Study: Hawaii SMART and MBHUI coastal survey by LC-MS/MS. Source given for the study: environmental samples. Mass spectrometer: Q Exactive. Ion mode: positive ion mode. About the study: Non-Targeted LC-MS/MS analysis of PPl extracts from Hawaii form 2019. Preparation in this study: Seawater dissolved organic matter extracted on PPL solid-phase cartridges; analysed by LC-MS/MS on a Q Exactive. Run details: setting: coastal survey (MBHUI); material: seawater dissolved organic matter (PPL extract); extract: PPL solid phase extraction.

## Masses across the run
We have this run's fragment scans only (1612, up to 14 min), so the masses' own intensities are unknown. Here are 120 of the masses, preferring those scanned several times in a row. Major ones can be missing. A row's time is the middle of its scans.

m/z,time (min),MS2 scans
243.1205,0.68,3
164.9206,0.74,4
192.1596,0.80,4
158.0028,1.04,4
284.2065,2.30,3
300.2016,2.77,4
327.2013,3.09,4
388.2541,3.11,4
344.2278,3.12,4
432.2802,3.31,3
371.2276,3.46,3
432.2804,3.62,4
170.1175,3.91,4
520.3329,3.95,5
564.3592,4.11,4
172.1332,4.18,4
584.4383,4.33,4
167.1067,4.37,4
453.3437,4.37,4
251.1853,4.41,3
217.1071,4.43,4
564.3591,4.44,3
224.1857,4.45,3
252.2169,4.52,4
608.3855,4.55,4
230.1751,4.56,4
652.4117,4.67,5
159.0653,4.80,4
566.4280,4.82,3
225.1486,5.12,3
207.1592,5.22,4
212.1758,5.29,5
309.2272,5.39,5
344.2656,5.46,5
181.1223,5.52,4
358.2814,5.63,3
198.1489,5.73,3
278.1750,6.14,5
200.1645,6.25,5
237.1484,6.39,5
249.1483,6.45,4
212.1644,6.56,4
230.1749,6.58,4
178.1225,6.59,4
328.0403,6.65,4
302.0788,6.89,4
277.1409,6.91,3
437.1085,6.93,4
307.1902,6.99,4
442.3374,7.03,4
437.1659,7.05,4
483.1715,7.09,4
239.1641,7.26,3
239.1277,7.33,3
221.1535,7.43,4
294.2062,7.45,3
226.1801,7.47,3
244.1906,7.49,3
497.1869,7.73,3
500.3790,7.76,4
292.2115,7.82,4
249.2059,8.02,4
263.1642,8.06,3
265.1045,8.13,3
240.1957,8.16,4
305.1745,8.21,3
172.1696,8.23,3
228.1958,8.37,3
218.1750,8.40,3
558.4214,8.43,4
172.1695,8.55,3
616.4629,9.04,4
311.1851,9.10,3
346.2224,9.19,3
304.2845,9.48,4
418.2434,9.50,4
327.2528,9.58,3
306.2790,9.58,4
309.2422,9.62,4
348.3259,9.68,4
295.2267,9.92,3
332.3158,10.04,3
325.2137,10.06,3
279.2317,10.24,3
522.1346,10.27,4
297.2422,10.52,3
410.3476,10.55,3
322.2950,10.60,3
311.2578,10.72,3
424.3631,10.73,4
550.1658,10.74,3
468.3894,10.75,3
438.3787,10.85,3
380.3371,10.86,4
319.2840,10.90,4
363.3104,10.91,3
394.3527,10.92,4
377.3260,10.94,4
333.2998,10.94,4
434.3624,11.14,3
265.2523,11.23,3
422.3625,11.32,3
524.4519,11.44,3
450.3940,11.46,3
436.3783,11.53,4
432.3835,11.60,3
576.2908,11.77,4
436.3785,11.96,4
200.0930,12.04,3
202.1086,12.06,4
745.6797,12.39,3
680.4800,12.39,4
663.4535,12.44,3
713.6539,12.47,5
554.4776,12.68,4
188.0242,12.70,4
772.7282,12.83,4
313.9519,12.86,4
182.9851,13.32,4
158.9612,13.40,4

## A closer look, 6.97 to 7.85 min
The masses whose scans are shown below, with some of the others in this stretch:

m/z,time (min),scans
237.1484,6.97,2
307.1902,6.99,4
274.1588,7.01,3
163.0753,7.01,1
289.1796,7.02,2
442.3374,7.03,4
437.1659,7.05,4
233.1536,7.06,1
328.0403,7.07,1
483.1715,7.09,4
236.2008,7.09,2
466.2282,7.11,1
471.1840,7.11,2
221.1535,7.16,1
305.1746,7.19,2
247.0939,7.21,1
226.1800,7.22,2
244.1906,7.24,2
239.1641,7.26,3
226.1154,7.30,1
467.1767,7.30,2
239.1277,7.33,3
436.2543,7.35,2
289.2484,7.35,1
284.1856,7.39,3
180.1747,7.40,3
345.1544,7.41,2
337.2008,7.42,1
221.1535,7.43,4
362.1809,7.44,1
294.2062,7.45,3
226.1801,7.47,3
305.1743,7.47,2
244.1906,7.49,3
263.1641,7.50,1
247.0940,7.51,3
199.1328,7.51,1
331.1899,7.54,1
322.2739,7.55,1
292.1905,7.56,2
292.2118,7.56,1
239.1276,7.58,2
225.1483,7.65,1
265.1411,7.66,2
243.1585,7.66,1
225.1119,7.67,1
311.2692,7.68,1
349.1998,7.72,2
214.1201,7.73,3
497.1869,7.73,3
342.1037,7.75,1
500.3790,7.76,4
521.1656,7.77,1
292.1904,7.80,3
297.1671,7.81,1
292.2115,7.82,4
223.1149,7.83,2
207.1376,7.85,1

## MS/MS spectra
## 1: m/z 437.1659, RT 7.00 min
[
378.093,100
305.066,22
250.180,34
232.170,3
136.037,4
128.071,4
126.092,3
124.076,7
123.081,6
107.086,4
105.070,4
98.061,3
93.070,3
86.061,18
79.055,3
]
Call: Low-mass fragments fit 124.076 C7H10NO+, 123.081 C8H11O+, 86.061 C4H8NO+. Formula: undetermined. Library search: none.

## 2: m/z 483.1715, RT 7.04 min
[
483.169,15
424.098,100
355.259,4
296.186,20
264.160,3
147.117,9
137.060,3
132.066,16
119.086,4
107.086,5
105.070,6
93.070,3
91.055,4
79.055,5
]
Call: Low-mass fragments fit 147.117 C11H15+, 132.066 C5H10NO3+, 105.070 C8H9+. Candidate ion formulas, none certain: C22H32N2O6PS+, score 0.09; C23H32ClN2O5S+, score 0.08. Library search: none.

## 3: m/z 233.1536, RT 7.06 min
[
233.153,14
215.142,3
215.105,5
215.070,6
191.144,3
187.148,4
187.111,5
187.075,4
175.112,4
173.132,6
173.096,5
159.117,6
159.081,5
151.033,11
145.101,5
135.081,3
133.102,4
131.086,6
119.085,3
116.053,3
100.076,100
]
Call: The ion is C15H21O2+. Another ion of the same compound would help confirm this. Some main peaks are unassigned, so the spectrum may be mixed.

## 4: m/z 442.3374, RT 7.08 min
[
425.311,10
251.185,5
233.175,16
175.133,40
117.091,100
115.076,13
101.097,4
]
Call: Likely PPG (7), CC(O)COC(C)COC(C)COC(C)COC(C)COC(C)COC(C)CO (C21H44O8, [M+NH4]+).
Structure candidates for C21H44O8 [M+NH4]+, most likely first:
  76% PPG (7), CC(O)COC(C)COC(C)COC(C)COC(C)COC(C)COC(C)CO
  4% CC(O)COCC(C)OCC(C)OCC(C)OCC(C)OCC(C)OCC(C)O
  20% other
Assigned peaks:
  115.076 C6H11O2+
  117.091 C6H13O2+
  175.133 C9H19O3+
  233.175 C12H25O4+
  251.185 C12H27O5+
  425.311 C21H45O8+ (NH3 lost)

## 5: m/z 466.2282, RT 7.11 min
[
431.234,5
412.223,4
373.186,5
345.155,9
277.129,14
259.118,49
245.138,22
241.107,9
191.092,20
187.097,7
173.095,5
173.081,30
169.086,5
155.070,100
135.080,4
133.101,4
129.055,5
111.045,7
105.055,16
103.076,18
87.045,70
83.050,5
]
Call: Likely CC(O)CC(=O)OC(C)CC(=O)OC(C)CC(=O)OC(C)CC(=O)OC(C)CC(=O)O (C20H32O11, [M+NH4]+).
Structure candidates for C20H32O11 [M+NH4]+, most likely first:
  72% CC(O)CC(=O)OC(C)CC(=O)OC(C)CC(=O)OC(C)CC(=O)OC(C)CC(=O)O
  28% other
Assigned peaks:
  83.050 C5H7O+
  87.045 C4H7O2+
  103.076 C5H11O2+
  105.055 C4H9O3+
  111.045 C6H7O2+
  129.055 C6H9O3+
  133.101 C10H13+
  135.080 C9H11O+
  155.070 C8H11O3+
  169.086 C9H13O3+
  173.081 C8H13O4+
  187.097 C9H15O4+
  191.092 C8H15O5+
  259.118 C12H19O6+
  277.129 C12H21O7+
  345.155 C16H25O8+
  373.186 C18H29O8+ (C2H7NO3 lost)

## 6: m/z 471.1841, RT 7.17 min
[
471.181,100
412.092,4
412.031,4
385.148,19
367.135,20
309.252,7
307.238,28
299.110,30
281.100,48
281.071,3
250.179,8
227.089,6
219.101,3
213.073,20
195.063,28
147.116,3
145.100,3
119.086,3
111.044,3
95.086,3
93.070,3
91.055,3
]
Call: Comes out with scan 5, and the two masses fit one molecule, C20H32O11, as [M+NH4]+ there and [M+Na]+ here. Without that clue: Low-mass fragments fit 119.086 C9H11+, 111.044 C6H7O2+, 95.086 C7H11+, 93.070 C7H9+, 91.055 C7H7+. Formula: undetermined. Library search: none.

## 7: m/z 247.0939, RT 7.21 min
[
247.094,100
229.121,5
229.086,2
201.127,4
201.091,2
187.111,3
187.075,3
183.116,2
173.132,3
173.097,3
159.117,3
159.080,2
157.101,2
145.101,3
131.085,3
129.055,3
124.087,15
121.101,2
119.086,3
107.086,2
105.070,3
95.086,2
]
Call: Likely formula C12H16O4 ([M+Na]+, ion C12H16NaO4+).
Assigned peaks:
  95.086 C7H11+
  105.070 C8H9+
  107.086 C8H11+
  119.086 C9H11+
  129.055 C6H9O3+
  131.085 C10H11+
  145.101 C11H13+
  159.080 C11H11O+
  173.097 C12H13O+
  187.075 C12H11O2+
  247.094 C12H16NaO4+ (precursor)

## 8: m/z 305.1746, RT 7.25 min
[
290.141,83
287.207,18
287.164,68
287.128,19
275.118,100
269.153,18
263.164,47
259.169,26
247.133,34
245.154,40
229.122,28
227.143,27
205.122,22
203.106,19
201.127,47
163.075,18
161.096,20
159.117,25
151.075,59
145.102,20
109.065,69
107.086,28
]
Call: Losses from the precursor: C2H2O to 263.164, CH2O2 to 259.169, C2H4O2 to 245.154, C6H10O4 to 159.117. Low-mass fragments fit 159.117 C12H15+, 145.102 C11H13+, 109.065 C7H9O+, 107.086 C8H11+. Formula: undetermined. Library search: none.

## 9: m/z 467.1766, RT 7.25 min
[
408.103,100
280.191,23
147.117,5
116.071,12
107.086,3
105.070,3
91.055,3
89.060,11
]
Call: Low-mass fragments fit 116.071 C5H10NO2+, 89.060 C4H9O2+. Formula: undetermined. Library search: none.

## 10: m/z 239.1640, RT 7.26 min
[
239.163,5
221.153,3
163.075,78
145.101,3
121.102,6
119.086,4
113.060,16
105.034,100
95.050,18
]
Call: Likely formula C14H22O3 ([M+H]+, ion C14H23O3+).
Assigned peaks:
  95.050 C6H7O+
  105.034 C7H5O+
  113.060 C6H9O2+
  119.086 C9H11+
  239.163 C14H23O3+ (precursor)

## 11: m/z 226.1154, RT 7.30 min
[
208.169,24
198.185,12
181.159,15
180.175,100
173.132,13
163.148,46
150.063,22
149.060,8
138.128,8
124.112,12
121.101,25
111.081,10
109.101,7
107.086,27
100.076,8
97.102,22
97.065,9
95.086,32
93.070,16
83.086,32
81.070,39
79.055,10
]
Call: Low-mass fragments fit 100.076 C5H10NO+, 97.065 C6H9O+. Formula: undetermined. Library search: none.

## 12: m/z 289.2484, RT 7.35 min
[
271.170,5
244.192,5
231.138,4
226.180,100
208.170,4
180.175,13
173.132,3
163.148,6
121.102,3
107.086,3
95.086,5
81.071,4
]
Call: Ion formula probably C15H33N2O3+.
Assigned peaks:
  81.071 C6H9+
  95.086 C7H11+
  163.148 C12H19+
  180.175 C12H22N+
  208.170 C13H22NO+
  226.180 C13H24NO2+
  244.192 C13H26NO3+ (C2H7N lost)

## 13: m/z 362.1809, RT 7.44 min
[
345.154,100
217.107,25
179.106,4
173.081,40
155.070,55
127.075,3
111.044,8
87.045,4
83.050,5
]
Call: [M+NH4]+ of C16H24O8; best candidate, uncertain: 1,4,11,14-tetraoxacycloicosane-5,10,15,20-tetrone, O=C1CCCCC(=O)OCCOC(=O)CCCCC(=O)OCCO1. Likely class: Carboxylic acids and derivatives.
Structure candidates for C16H24O8 [M+NH4]+, most likely first:
  53% 1,4,11,14-tetraoxacycloicosane-5,10,15,20-tetrone, O=C1CCCCC(=O)OCCOC(=O)CCCCC(=O)OCCO1
  3% 1,6,11,16-tetraoxacycloicosane-2,5,12,15-tetrone, O=C1CCC(=O)OCCCCOC(=O)CCC(=O)OCCCCO1
  44% other
Assigned peaks:
  83.050 C5H7O+
  87.045 C4H7O2+
  111.044 C6H7O2+
  155.070 C8H11O3+
  173.081 C8H13O4+
  179.106 C11H15O2+
  217.107 C10H17O5+
  345.154 C16H25O8+ (NH3 lost)

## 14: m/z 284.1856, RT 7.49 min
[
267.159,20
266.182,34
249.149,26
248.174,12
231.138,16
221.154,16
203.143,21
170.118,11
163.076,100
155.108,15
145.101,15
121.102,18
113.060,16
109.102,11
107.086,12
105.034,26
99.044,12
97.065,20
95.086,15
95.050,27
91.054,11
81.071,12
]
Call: Likely formula C15H22O4 ([M+NH4]+, ion C15H26NO4+).
Assigned peaks:
  81.071 C6H9+
  91.054 C7H7+
  95.050 C6H7O+
  95.086 C7H11+
  97.065 C6H9O+
  99.044 C5H7O2+
  105.034 C7H5O+
  107.086 C8H11+
  109.102 C8H13+
  113.060 C6H9O2+
  145.101 C11H13+
  155.108 C9H15O2+
  170.118 C9H16NO2+
  203.143 C14H19O+
  221.154 C14H21O2+ (CH5NO2 lost)
  231.138 C15H19O2+ (2 H2O + NH3 lost)
  249.149 C15H21O3+ (H2O + NH3 lost)

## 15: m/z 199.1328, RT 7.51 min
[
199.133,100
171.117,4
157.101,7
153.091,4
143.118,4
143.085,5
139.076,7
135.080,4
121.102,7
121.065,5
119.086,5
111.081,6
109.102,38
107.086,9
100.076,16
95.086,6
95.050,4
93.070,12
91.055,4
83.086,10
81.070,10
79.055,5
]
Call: Likely formula C11H18O3 ([M+H]+, ion C11H19O3+).
Assigned peaks:
  79.055 C6H7+
  81.070 C6H9+
  83.086 C6H11+
  91.055 C7H7+
  93.070 C7H9+
  95.050 C6H7O+
  95.086 C7H11+
  107.086 C8H11+ (C3H8O3 lost)
  109.102 C8H13+ (C3H6O3 lost)
  111.081 C7H11O+ (C4H8O2 lost)
  119.086 C9H11+
  121.065 C8H9O+
  135.080 C9H11O+
  139.076 C8H11O2+ (C3H8O lost)
  153.091 C9H13O2+ (C2H6O lost)
  199.133 C11H19O3+ (precursor)

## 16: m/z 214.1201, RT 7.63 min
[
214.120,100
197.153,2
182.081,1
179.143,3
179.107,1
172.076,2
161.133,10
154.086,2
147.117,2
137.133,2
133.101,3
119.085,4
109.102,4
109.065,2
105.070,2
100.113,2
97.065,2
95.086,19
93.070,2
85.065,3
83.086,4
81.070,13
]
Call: [M+Na]+ of C12H17NO; best candidate, uncertain: DEET, CCN(CC)C(=O)c1cccc(C)c1. Another ion of the same compound would help confirm this.
Assigned peaks:
  81.070 C6H9+
  83.086 C6H11+
  85.065 C5H9O+
  93.070 C7H9+
  95.086 C7H11+
  97.065 C6H9O+
  100.113 C6H14N+
  105.070 C8H9+
  109.065 C7H9O+
  109.102 C8H13+
  119.085 C9H11+ (C3H6NNaO lost)
  133.101 C10H13+ (C2H4NNaO lost)
  137.133 C10H17+ (C2NNaO lost)
  147.117 C11H15+ (CH2NNaO lost)
  161.133 C12H17+ (NNaO lost)
  214.120 C12H17NNaO+ (precursor)

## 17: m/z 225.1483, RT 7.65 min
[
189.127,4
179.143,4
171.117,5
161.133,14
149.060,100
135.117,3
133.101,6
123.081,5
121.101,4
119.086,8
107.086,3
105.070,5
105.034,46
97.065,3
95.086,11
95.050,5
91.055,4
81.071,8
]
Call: Likely formula C13H20O3 ([M+H]+, ion C13H21O3+). Some main peaks are unassigned, so the spectrum may be mixed.

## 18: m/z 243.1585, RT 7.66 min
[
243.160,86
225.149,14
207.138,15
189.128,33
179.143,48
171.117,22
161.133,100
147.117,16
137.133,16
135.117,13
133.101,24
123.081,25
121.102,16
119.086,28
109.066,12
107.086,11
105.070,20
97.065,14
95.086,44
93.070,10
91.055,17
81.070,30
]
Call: Tentatively the lipid FA 13:2;O2 (C13H22O4, [M+H]+).
Assigned peaks:
  81.070 C6H9+
  91.055 C7H7+
  93.070 C7H9+
  95.086 C7H11+
  97.065 C6H9O+
  105.070 C8H9+
  107.086 C8H11+
  109.066 C7H9O+
  119.086 C9H11+
  123.081 C8H11O+
  133.101 C10H13+
  135.117 C10H15+
  137.133 C10H17+
  147.117 C11H15+
  161.133 C12H17+
  171.117 C13H15+
  179.143 C12H19O+ (CH2O2 + H2O lost)
  189.128 C13H17O+ (3 H2O lost)
  207.138 C13H19O2+ (2 H2O lost)
  225.149 C13H21O3+ (H2O lost)
  243.160 C13H23O4+ (precursor)

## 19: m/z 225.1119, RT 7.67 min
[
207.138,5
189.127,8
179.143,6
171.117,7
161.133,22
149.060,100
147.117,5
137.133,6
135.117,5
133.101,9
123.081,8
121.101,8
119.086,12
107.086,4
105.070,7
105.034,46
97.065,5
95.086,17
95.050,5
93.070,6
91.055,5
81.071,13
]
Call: The ion is C12H17O4+. A better scan would help confirm this.
Assigned peaks:
  81.071 C6H9+
  91.055 C7H7+
  93.070 C7H9+
  95.050 C6H7O+
  95.086 C7H11+
  97.065 C6H9O+
  105.034 C7H5O+
  105.070 C8H9+
  107.086 C8H11+
  119.086 C9H11+
  123.081 C8H11O+
  133.101 C10H13+ (C2H4O4 lost)
  135.117 C10H15+ (C2H2O4 lost)
  137.133 C10H17+ (C2O4 lost)
  147.117 C11H15+ (CH2O4 lost)
  149.060 C9H9O2+ (C3H8O2 lost)

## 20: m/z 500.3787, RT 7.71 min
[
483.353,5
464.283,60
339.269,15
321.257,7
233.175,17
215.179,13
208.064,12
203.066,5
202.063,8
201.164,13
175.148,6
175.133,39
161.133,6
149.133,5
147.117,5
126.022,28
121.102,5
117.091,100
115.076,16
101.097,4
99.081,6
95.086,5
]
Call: [M+NH4]+ of C24H50O9; probably PPG (8), CC(O)COC(C)COC(C)COC(C)COC(C)COC(C)COC(C)COC(C)CO or a near isomer. Likely class: Organooxygen compounds.
Structure candidates for C24H50O9 [M+NH4]+, most likely first:
  21% PPG (8), CC(O)COC(C)COC(C)COC(C)COC(C)COC(C)COC(C)COC(C)CO
  79% other
Assigned peaks:
  95.086 C7H11+
  99.081 C6H11O+
  101.097 C6H13O+
  115.076 C6H11O2+
  117.091 C6H13O2+
  147.117 C11H15+
  149.133 C11H17+
  161.133 C12H17+
  175.133 C9H19O3+
  175.148 C13H19+
  201.164 C15H21+
  215.179 C16H23+
  233.175 C12H25O4+
  483.353 C24H51O9+ (NH3 lost)

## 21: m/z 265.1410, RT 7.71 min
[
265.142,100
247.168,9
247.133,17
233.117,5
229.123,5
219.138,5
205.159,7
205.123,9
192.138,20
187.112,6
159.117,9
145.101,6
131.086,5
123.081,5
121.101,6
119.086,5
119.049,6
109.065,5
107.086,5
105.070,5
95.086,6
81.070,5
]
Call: Elutes with scan 18, and the two masses fit one molecule, C13H22O4, as [M+H]+ there and [M+Na]+ here. The ion is then C13H22NaO4+.
Assigned peaks:
  81.070 C6H9+
  95.086 C7H11+
  105.070 C8H9+
  107.086 C8H11+
  109.065 C7H9O+
  119.049 C8H7O+
  119.086 C9H11+
  123.081 C8H11O+
  131.086 C10H11+
  145.101 C11H13+
  159.117 C12H15+
  187.112 C13H15O+
  205.123 C13H17O2+
  265.142 C13H22NaO4+ (precursor)

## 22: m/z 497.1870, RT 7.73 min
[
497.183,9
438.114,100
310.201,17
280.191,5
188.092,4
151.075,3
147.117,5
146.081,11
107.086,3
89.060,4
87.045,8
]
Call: Low-mass fragments fit 146.081 C6H12NO3+, 87.045 C4H7O2+. Candidate ion formulas, none certain: C23H34N2O6PS+, score 0.12. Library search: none.

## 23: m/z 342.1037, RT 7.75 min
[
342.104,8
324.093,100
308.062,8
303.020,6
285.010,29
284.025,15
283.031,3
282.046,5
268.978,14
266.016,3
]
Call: Losses from the precursor: H2O to 324.093. Candidate ion formulas, none certain: C15H21ClN3O2S+, score 0.44. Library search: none.

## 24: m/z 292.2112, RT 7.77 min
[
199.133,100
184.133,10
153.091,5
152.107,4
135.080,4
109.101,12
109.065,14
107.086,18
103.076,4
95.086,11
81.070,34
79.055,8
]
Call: Ion formula probably C14H30NO5+.
Assigned peaks:
  79.055 C6H7+
  81.070 C6H9+
  95.086 C7H11+
  103.076 C5H11O2+
  107.086 C8H11+
  109.065 C7H9O+
  109.101 C8H13+
  153.091 C9H13O2+
  199.133 C11H19O3+

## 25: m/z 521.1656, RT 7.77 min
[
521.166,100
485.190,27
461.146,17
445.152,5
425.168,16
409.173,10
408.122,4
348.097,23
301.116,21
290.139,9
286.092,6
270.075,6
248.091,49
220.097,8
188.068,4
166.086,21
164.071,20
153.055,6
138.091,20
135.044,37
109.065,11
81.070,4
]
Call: Likely formula C23H31ClN2O8 ([M+Na]+, ion C23H31ClN2NaO8+).
Assigned peaks:
  81.070 C6H9+
  109.065 C7H9O+
  135.044 C8H7O2+
  138.091 C8H12NO+
  153.055 C8H9O3+
  164.071 C9H10NO2+
  166.086 C9H12NO2+
  188.068 C9H11NNaO2+
  220.097 C12H14NO3+
  248.091 C13H14NO4+
  290.139 C16H20NO4+
  301.116 C14H18N2NaO4+
  408.122 C20H23ClNO6+
  445.152 C21H27ClN2NaO5+ (C2H4O3 lost)
  461.146 C21H27ClN2NaO6+ (C2H4O2 lost)
  485.190 C23H30N2NaO8+ (HCl lost)
  521.166 C23H31ClN2NaO8+ (precursor)

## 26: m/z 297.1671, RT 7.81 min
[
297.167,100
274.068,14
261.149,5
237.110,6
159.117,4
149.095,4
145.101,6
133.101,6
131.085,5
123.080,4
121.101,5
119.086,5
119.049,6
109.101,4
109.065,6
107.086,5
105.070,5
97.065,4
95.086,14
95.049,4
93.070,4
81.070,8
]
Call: Likely formula C14H26O5 ([M+Na]+, ion C14H26NaO5+). Another ion of the same compound would help confirm this.
Assigned peaks:
  81.070 C6H9+
  93.070 C7H9+
  95.049 C6H7O+
  95.086 C7H11+
  97.065 C6H9O+
  105.070 C8H9+
  107.086 C8H11+
  109.065 C7H9O+
  109.101 C8H13+
  119.049 C8H7O+
  119.086 C9H11+
  123.080 C8H11O+
  131.085 C10H11+
  133.101 C10H13+
  145.101 C11H13+
  159.117 C12H15+
  237.110 C11H18NaO4+ (C3H8O lost)
  297.167 C14H26NaO5+ (precursor)

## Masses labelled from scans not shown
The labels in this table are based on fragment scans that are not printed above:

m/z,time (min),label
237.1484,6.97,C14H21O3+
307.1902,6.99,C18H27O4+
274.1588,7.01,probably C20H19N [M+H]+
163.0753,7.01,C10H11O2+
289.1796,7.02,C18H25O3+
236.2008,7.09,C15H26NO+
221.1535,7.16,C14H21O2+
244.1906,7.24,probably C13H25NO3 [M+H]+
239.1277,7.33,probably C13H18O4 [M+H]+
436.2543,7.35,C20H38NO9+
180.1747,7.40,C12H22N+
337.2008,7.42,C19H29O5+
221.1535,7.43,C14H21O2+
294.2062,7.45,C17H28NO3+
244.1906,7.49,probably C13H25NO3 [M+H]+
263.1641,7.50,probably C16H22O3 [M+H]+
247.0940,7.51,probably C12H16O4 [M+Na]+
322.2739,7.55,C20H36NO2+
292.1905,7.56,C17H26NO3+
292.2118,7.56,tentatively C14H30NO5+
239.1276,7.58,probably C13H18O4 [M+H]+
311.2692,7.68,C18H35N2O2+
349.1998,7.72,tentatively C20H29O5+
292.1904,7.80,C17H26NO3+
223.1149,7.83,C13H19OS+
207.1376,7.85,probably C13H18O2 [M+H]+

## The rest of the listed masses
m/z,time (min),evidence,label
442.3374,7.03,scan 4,"likely PPG (7), C21H44O8 [M+NH4]+, usually a lab contaminant"
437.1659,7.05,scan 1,not assigned
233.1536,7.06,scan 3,probably C15H21O2+ (the spectrum may be mixed)
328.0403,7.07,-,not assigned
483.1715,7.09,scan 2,not assigned
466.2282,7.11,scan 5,"likely CC(O)CC(=O)OC(C)CC(=O)OC(C)CC(=O)OC(C)CC(=O)OC(C)CC(=O)O, C20H32O11 [M+NH4]+"
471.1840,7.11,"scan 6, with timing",probably [M+Na]+ of the molecule that gives 466.2282 (C20H32O11)
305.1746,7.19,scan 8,not assigned
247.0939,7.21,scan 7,probably C12H16O4 [M+Na]+
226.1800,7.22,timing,probably [M+H-H2O]+ of the molecule that gives 244.1906 (C13H25NO3)
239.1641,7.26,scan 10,probably C14H22O3 [M+H]+
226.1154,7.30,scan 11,not assigned
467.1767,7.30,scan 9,not assigned
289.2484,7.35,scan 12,tentatively C15H33N2O3+
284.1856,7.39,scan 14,probably C15H22O4 [M+NH4]+
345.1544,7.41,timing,"probably [M+H]+ of the molecule that gives 362.1809 (C16H24O8), usually a lab contaminant"
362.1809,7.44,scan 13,"tentatively 1,4,11,14-tetraoxacycloicosane-5,10,15,20-tetrone, C16H24O8 [M+NH4]+, usually a lab contaminant"
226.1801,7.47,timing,probably [M+H-H2O]+ of the molecule that gives 244.1906 (C13H25NO3)
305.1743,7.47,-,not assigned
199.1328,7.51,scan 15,probably C11H18O3 [M+H]+
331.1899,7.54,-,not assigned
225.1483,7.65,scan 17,probably C13H20O3 [M+H]+ (the spectrum may be mixed)
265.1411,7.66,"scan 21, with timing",probably [M+Na]+ of the molecule that gives 243.1585 (tentatively FA 13:2;O2)
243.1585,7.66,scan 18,"tentatively FA 13:2;O2, C13H22O4 [M+H]+"
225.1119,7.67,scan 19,probably C12H17O4+
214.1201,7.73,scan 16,"tentatively DEET, C12H17NO [M+Na]+"
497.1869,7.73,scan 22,not assigned
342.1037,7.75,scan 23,not assigned
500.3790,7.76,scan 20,"likely PPG (8) or an isomer, C24H50O9 [M+NH4]+, usually a lab contaminant"
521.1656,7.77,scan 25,probably C23H31ClN2O8 [M+Na]+
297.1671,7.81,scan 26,probably C14H26O5 [M+Na]+
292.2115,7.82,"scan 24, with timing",probably [M+NH4]+ of the molecule that gives 297.1671 (C14H26O5)

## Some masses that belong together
- At 7.11 min, 2 masses probably come from one molecule, likely CC(O)CC(=O)OC(C)CC(=O)OC(C)CC(=O)OC(C)CC(=O)OC(C)CC(=O)O (C20H32O11): 466.2282 [M+NH4]+ and 471.1840 [M+Na]+.
- At 7.24 min, 2 masses probably come from one molecule, C13H25NO3: 244.1906 [M+H]+ and 226.1800 [M+H-H2O]+.
- At 7.44 min, 2 masses probably come from one molecule, tentatively 1,4,11,14-tetraoxacycloicosane-5,10,15,20-tetrone (C16H24O8), usually a lab contaminant: 362.1809 [M+NH4]+ and 345.1544 [M+H]+.
- At 7.49 min, 2 masses probably come from one molecule, C13H25NO3: 244.1906 [M+H]+ and 226.1801 [M+H-H2O]+.
- At 7.66 min, 2 masses probably come from one molecule, tentatively FA 13:2;O2 (C13H22O4): 243.1585 [M+H]+ and 265.1411 [M+Na]+.
- At 7.81 min, 2 masses probably come from one molecule, C14H26O5: 297.1671 [M+Na]+ and 292.2115 [M+NH4]+.